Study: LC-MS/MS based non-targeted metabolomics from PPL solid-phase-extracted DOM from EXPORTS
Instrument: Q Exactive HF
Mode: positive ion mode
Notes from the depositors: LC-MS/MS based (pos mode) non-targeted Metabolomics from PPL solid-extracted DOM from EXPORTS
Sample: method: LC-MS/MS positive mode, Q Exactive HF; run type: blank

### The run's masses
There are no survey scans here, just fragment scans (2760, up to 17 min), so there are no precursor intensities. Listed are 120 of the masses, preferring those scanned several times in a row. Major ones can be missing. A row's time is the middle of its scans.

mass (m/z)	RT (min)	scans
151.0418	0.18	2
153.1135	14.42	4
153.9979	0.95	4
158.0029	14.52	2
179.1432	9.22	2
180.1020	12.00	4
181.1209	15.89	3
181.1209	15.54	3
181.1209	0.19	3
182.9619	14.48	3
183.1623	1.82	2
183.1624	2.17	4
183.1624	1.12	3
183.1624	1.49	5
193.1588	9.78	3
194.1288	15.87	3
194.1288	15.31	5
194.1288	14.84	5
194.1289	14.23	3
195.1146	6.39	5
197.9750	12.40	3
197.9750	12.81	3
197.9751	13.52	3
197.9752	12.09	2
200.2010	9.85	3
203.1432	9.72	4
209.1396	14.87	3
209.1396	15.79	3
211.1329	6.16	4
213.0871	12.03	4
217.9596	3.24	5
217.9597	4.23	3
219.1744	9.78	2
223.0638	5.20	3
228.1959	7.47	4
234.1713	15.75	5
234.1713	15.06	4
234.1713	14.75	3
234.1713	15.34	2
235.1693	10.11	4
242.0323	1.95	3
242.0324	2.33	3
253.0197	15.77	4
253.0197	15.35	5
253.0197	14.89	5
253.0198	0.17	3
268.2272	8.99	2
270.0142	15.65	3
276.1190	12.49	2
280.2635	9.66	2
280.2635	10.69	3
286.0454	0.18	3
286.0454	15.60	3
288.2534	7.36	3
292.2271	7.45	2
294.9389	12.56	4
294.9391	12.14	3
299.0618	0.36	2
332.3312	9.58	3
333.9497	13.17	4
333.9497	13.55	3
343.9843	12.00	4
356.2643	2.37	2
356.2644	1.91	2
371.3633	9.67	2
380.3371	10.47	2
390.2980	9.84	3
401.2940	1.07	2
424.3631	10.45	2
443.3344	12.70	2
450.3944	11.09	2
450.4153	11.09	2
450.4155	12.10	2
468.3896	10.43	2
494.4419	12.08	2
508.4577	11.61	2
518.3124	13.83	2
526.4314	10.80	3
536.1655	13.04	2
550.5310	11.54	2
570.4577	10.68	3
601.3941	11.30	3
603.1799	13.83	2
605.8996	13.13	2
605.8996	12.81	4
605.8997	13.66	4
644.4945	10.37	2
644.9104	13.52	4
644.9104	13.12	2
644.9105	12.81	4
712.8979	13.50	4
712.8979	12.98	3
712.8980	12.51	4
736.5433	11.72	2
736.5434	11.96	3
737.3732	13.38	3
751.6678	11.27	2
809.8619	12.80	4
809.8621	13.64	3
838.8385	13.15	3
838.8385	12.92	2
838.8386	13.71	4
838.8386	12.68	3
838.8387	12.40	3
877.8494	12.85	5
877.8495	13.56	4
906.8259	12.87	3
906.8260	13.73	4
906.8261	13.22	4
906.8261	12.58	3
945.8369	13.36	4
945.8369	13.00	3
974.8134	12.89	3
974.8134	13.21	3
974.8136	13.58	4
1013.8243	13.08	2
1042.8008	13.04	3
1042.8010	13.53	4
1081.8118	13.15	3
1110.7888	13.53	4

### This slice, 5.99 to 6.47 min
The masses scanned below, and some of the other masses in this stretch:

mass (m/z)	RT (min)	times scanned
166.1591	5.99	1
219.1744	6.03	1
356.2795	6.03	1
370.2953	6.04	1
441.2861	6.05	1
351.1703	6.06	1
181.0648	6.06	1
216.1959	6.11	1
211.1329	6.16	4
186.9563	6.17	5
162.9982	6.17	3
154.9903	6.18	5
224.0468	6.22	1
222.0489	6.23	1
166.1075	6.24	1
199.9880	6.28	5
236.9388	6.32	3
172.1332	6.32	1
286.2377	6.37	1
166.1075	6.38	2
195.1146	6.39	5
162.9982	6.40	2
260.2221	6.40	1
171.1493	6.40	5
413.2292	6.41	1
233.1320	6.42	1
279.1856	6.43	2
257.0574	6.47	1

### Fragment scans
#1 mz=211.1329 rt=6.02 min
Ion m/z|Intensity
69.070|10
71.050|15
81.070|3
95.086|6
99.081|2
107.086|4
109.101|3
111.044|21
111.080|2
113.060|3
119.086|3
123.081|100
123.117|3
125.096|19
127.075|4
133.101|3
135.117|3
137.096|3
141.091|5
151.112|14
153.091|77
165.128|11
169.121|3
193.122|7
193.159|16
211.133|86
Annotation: Composition C12H19O3+; not identified further. (p = 1.00).
Peak formulas, by exact mass: 211.133: C12H19O3+ precursor; 165.128: C11H17O+ (CH2O2 lost); 153.091: C9H13O2+ (C3H6O lost); 151.112: C10H15O+ (C2H4O2 lost); 141.091: C8H13O2+ (C4H6O lost); 125.096: C8H13O+ (C4H6O2 lost); 123.081: C8H11O+ (C4H8O2 lost); 111.044: C6H7O2+ (C6H12O lost); 107.086: C8H11+ (C4H8O3 lost); 95.086: C7H11+ (C5H8O3 lost); 71.050: C4H7O+ (C8H12O2 lost); 69.070: C5H9+ (C7H10O3 lost)

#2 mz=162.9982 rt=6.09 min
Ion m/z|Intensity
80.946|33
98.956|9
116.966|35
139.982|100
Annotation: Likely inorganic or metal-containing ion. (p = 0.80)

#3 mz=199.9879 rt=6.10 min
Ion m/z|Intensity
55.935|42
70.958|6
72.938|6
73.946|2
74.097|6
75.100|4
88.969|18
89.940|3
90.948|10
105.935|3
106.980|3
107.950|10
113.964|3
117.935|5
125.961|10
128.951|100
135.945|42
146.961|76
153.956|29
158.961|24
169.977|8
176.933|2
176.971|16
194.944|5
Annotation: Likely inorganic or metal-containing ion. (p = 0.80)

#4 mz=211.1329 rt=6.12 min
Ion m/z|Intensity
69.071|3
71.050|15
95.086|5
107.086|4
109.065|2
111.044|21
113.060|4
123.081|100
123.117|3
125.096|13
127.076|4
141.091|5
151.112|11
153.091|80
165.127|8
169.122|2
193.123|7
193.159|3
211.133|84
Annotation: Composition C12H19O3+; not identified further. (p = 1.00).
Peak formulas, by exact mass: 211.133: C12H19O3+ precursor; 193.123: C12H17O2+ (H2O lost); 165.127: C11H17O+ (CH2O2 lost); 153.091: C9H13O2+ (C3H6O lost); 151.112: C10H15O+ (C2H4O2 lost); 141.091: C8H13O2+ (C4H6O lost); 127.076: C7H11O2+ (C5H8O lost); 125.096: C8H13O+ (C4H6O2 lost); 123.081: C8H11O+ (C4H8O2 lost); 113.060: C6H9O2+ (C6H10O lost); 111.044: C6H7O2+ (C6H12O lost); 107.086: C8H11+ (C4H8O3 lost); 95.086: C7H11+ (C5H8O3 lost); 71.050: C4H7O+ (C8H12O2 lost)

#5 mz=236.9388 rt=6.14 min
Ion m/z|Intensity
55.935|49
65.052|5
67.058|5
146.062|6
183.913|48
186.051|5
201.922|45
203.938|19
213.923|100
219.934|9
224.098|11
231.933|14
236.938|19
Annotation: Likely inorganic or metal-containing ion. (p = 0.80)

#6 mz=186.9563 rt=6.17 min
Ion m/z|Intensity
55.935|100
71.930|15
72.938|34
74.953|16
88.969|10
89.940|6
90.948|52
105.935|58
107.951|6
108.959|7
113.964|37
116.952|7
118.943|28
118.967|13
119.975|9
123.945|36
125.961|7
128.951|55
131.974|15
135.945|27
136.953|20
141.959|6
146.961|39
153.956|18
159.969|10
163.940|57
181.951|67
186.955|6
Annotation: Likely inorganic or metal-containing ion. (p = 0.80)

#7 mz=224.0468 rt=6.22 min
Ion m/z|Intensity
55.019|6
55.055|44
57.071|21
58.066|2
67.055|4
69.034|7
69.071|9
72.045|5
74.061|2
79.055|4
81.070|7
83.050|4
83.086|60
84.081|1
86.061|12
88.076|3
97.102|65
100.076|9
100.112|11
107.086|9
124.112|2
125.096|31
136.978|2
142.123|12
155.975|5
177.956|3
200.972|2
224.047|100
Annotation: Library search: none. Formula: undetermined. Fragments with one fitting formula: 107.086 C8H11+, 86.061 C4H8NO+, 83.050 C5H7O+, 81.070 C6H9+, 79.055 C6H7+, 72.045 C3H6NO+, 69.071 C5H9+, 69.034 C4H5O+, 67.055 C5H7+.

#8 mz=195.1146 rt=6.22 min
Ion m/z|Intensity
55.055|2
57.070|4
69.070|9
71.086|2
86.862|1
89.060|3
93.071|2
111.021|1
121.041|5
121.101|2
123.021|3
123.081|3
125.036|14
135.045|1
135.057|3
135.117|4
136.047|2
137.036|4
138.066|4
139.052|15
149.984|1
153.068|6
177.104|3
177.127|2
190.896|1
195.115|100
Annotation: Likely formula C8H19O3P ([M+H]+, ion C8H20O3P+). (p = 0.95). Likely class: Organic phosphonic acids and derivatives.
Candidates for C8H19O3P [M+H]+, with the chance of each: Octylphosphonic acid, CCCCCCCCP(=O)(O)O: 0.27; something else: 0.73
Peak formulas, by exact mass: 195.115: C8H20O3P+ precursor; 153.068: C5H14O3P+ (C3H6 lost); 139.052: C4H12O3P+ (C4H8 lost); 137.036: C4H10O3P+ (C4H10 lost); 125.036: C3H10O3P+ (C5H10 lost); 123.021: C3H8O3P+ (C5H12 lost); 111.021: C2H8O3P+ (C6H12 lost); 93.071: C7H9+; 71.086: C5H11+ (C3H9O3P lost); 69.070: C5H9+; 57.070: C4H9+ (C4H11O3P lost); 55.055: C4H7+

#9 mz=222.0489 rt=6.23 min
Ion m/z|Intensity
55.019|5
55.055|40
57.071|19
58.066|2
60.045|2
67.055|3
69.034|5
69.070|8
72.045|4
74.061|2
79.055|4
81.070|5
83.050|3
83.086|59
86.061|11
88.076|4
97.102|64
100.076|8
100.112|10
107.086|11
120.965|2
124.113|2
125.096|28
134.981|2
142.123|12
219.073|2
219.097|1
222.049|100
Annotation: Best ion formula, uncertain: C8H17BrNO+. (p = 0.65).
Candidates for C8H16BrNO [M+H]+, with the chance of each: CCCCCC(Br)CC(N)=O (in silico): 0.06; 8-bromooctanamide, NC(=O)CCCCCCCBr: 0.04; something else: 0.90
Peak formulas, by exact mass: 222.049: C8H17BrNO+ precursor; 142.123: C8H16NO+ (HBr lost); 107.086: C8H11+; 100.112: C6H14N+ (C2H3BrO lost); 100.076: C5H10NO+ (C3H7Br lost); 97.102: C7H13+ (CH4BrNO lost); 88.076: C4H10NO+ (C4H7Br lost); 86.061: C4H8NO+ (C4H9Br lost); 83.086: C6H11+ (C2H6BrNO lost); 83.050: C5H7O+; 81.070: C6H9+; 79.055: C6H7+; 72.045: C3H6NO+ (C5H11Br lost); 69.070: C5H9+ (C3H8BrNO lost); 69.034: C4H5O+; 67.055: C5H7+; 57.071: C4H9+ (C4H8BrNO lost); 55.055: C4H7+ (C4H10BrNO lost); 55.019: C3H3O+

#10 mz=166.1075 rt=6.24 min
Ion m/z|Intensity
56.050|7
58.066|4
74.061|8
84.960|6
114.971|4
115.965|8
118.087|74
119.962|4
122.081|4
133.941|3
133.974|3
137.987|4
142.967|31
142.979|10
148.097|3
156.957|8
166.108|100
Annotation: Composition C6H16NO4+; not identified further. (p = 1.00).
Candidates for C6H15NO4 [M+H]+, with the chance of each: 2-hydroxy-N,N-bis(2-hydroxyethyl)ethanamine oxide, [O-][N+](CCO)(CCO)CCO: 0.45; something else: 0.55
Peak formulas, by exact mass: 166.108: C6H16NO4+ precursor; 122.081: C4H12NO3+ (C2H4O lost); 118.087: C5H12NO2+ (CH4O2 lost); 74.061: C3H8NO+ (C3H8O3 lost); 58.066: C3H8N+ (C3H8O4 lost); 56.050: C3H6N+

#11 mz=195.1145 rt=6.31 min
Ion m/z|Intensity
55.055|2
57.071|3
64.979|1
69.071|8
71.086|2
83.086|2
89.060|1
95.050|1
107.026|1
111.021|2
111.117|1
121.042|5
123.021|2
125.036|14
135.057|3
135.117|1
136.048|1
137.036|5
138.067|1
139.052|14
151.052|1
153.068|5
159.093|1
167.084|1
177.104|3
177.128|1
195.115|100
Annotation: Likely formula C8H19O3P ([M+H]+, ion C8H20O3P+). (p = 0.97). Likely class: Organic phosphonic acids and derivatives.
Candidates for C8H19O3P [M+H]+, with the chance of each: Octylphosphonic acid, CCCCCCCCP(=O)(O)O: 0.27; something else: 0.73
Peak formulas, by exact mass: 195.115: C8H20O3P+ precursor; 167.084: C6H16O3P+ (C2H4 lost); 153.068: C5H14O3P+ (C3H6 lost); 151.052: C5H12O3P+ (C3H8 lost); 139.052: C4H12O3P+ (C4H8 lost); 137.036: C4H10O3P+ (C4H10 lost); 125.036: C3H10O3P+ (C5H10 lost); 123.021: C3H8O3P+ (C5H12 lost); 111.117: C8H15+; 111.021: C2H8O3P+ (C6H12 lost); 83.086: C6H11+; 71.086: C5H11+ (C3H9O3P lost); 69.071: C5H9+; 57.071: C4H9+ (C4H11O3P lost); 55.055: C4H7+

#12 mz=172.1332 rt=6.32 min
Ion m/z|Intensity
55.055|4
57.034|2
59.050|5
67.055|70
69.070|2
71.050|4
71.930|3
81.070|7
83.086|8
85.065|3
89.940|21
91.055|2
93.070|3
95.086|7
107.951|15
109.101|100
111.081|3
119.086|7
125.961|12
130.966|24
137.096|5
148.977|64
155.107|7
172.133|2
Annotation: Likely formula C9H14O2 ([M+NH4]+, ion C9H18NO2+). (p = 0.91).
Peak formulas, by exact mass: 172.133: C9H18NO2+ precursor; 155.107: C9H15O2+ (NH3 lost); 137.096: C9H13O+ (H2O + NH3 lost); 119.086: C9H11+ (2 H2O + NH3 lost); 109.101: C8H13+ (CH5NO2 lost); 95.086: C7H11+ (C2H7NO2 lost); 83.086: C6H11+ (C3H7NO2 lost); 81.070: C6H9+ (C3H9NO2 lost); 71.050: C4H7O+ (C5H11NO lost); 67.055: C5H7+ (C4H11NO2 lost); 59.050: C3H7O+ (C6H11NO lost); 55.055: C4H7+ (C5H11NO2 lost)

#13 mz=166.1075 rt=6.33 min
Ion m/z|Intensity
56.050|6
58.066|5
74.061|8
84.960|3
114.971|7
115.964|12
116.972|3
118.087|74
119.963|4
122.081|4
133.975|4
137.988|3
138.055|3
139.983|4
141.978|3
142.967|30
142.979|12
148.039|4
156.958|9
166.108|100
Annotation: Composition C6H16NO4+; not identified further. (p = 0.93).
Candidates for C6H15NO4 [M+H]+, with the chance of each: 2-hydroxy-N,N-bis(2-hydroxyethyl)ethanamine oxide, [O-][N+](CCO)(CCO)CCO: 0.48; something else: 0.52
Peak formulas, by exact mass: 166.108: C6H16NO4+ precursor; 122.081: C4H12NO3+ (C2H4O lost); 118.087: C5H12NO2+ (CH4O2 lost); 74.061: C3H8NO+ (C3H8O3 lost); 58.066: C3H8N+ (C3H8O4 lost); 56.050: C3H6N+

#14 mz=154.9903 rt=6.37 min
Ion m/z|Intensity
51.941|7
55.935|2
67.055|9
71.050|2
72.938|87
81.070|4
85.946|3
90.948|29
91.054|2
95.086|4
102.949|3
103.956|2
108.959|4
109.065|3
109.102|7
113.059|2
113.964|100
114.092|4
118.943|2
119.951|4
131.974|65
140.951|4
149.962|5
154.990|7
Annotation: Likely inorganic or metal-containing ion. (p = 0.80)

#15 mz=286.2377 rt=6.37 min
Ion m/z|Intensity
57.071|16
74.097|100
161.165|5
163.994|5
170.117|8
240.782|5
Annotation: Composition C16H32NO3+; not identified further. (p = 0.96).
Peak formulas, by exact mass: 74.097: C4H12N+; 57.071: C4H9+

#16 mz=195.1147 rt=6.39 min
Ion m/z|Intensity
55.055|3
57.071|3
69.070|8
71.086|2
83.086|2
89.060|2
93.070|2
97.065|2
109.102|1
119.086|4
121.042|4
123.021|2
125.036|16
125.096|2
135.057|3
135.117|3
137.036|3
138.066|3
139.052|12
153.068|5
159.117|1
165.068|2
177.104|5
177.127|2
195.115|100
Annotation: Likely formula C8H19O3P ([M+H]+, ion C8H20O3P+). (p = 0.95). Likely class: Organic phosphonic acids and derivatives.
Candidates for C8H19O3P [M+H]+, with the chance of each: Octylphosphonic acid, CCCCCCCCP(=O)(O)O: 0.27; something else: 0.73
Peak formulas, by exact mass: 195.115: C8H20O3P+ precursor; 165.068: C6H14O3P+ (C2H6 lost); 153.068: C5H14O3P+ (C3H6 lost); 139.052: C4H12O3P+ (C4H8 lost); 137.036: C4H10O3P+ (C4H10 lost); 125.036: C3H10O3P+ (C5H10 lost); 123.021: C3H8O3P+ (C5H12 lost); 109.102: C8H13+; 93.070: C7H9+; 83.086: C6H11+; 71.086: C5H11+ (C3H9O3P lost); 69.070: C5H9+; 57.071: C4H9+ (C4H11O3P lost); 55.055: C4H7+

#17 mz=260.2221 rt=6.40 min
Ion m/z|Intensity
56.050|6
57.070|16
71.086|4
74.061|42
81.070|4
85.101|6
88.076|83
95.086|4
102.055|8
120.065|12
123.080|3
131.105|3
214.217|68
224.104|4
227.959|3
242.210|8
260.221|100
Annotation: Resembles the [M+H]+ spectrum of a known compound (CCCCCCCCCCNC(CO)C(=O)O, m/z 246.2064); the precursor differs by +CH2. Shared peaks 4, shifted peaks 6. That gives C14H29NO3 ([M+H]+). Treat the relationship as a lead only.
Peak formulas, by exact mass: 260.221: C14H30NO3+ precursor; 214.217: C13H28NO+ (CH2O2 lost); 120.065: C4H10NO3+ (C10H20 lost); 102.055: C4H8NO2+ (C10H22O lost); 88.076: C4H10NO+ (C10H20O2 lost); 85.101: C6H13+ (C8H17NO3 lost); 74.061: C3H8NO+ (C11H22O2 lost); 71.086: C5H11+ (C9H19NO3 lost); 57.070: C4H9+; 56.050: C3H6N+

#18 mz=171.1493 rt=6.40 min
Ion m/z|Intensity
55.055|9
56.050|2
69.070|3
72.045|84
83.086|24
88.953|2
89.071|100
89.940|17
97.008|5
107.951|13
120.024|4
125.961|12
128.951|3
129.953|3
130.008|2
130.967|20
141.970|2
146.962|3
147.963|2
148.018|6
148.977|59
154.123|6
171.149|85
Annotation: [M+H]+ of C9H18N2O; a weak lead is 3-Cyclohexyl-1,1-dimethylurea, CN(C)C(=O)NC1CCCCC1 or something close to it. (p = 0.57).
Candidates for C9H18N2O [M+H]+, with the chance of each: 3-Cyclohexyl-1,1-dimethylurea, CN(C)C(=O)NC1CCCCC1: 0.48; something else: 0.52
Peak formulas, by exact mass: 171.149: C9H19N2O+ precursor; 154.123: C9H16NO+ (NH3 lost); 89.071: C3H9N2O+ (C6H10 lost); 83.086: C6H11+ (C3H8N2O lost); 72.045: C3H6NO+ (C6H13N lost); 55.055: C4H7+ (C5H12N2O lost)

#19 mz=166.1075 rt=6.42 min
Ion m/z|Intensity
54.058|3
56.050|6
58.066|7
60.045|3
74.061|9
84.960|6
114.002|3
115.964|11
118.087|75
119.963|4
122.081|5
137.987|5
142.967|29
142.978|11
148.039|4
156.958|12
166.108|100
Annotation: Composition C6H16NO4+; not identified further. (p = 0.93).
Candidates for C6H15NO4 [M+H]+, with the chance of each: 2-hydroxy-N,N-bis(2-hydroxyethyl)ethanamine oxide, [O-][N+](CCO)(CCO)CCO: 0.48; something else: 0.52
Peak formulas, by exact mass: 166.108: C6H16NO4+ precursor; 122.081: C4H12NO3+ (C2H4O lost); 118.087: C5H12NO2+ (CH4O2 lost); 74.061: C3H8NO+ (C3H8O3 lost); 58.066: C3H8N+ (C3H8O4 lost); 56.050: C3H6N+

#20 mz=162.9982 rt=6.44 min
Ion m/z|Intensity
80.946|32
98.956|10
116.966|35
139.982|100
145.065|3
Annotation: Likely inorganic or metal-containing ion. (p = 0.80)

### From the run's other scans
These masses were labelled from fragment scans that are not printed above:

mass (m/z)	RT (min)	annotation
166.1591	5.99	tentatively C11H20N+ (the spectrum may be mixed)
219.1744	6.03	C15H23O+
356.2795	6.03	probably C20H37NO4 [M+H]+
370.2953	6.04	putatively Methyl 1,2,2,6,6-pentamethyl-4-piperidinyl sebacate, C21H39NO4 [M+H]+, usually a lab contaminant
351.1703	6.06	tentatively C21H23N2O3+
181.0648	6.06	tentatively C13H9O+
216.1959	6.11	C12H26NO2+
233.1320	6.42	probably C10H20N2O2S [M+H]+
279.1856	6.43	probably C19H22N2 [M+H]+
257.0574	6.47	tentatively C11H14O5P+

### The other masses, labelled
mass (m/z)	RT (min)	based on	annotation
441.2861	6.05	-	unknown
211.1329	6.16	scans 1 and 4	C12H19O3+
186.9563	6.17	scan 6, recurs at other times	probably an inorganic or metal-containing ion (perhaps background, or a peak's tail)
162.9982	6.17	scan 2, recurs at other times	probably an inorganic or metal-containing ion (perhaps background, or a peak's tail)
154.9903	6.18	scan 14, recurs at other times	probably an inorganic or metal-containing ion (perhaps background, or a peak's tail)
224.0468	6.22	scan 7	unknown
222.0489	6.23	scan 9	tentatively C8H17BrNO+
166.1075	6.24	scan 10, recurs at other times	C6H16NO4+ (perhaps background, or a peak's tail)
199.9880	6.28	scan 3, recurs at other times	probably an inorganic or metal-containing ion (perhaps background, or a peak's tail)
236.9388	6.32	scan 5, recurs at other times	probably an inorganic or metal-containing ion (perhaps background, or a peak's tail)
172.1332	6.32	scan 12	probably C9H14O2 [M+NH4]+
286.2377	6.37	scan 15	C16H32NO3+
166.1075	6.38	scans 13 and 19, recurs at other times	C6H16NO4+ (perhaps background, or a peak's tail)
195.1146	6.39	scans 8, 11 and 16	probably C8H19O3P [M+H]+
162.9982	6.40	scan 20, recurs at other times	probably an inorganic or metal-containing ion (perhaps background, or a peak's tail)
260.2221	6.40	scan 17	probably C14H29NO3 [M+H]+
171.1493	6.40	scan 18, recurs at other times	tentatively 3-Cyclohexyl-1,1-dimethylurea or an isomer, C9H18N2O [M+H]+ (perhaps background, or a peak's tail)
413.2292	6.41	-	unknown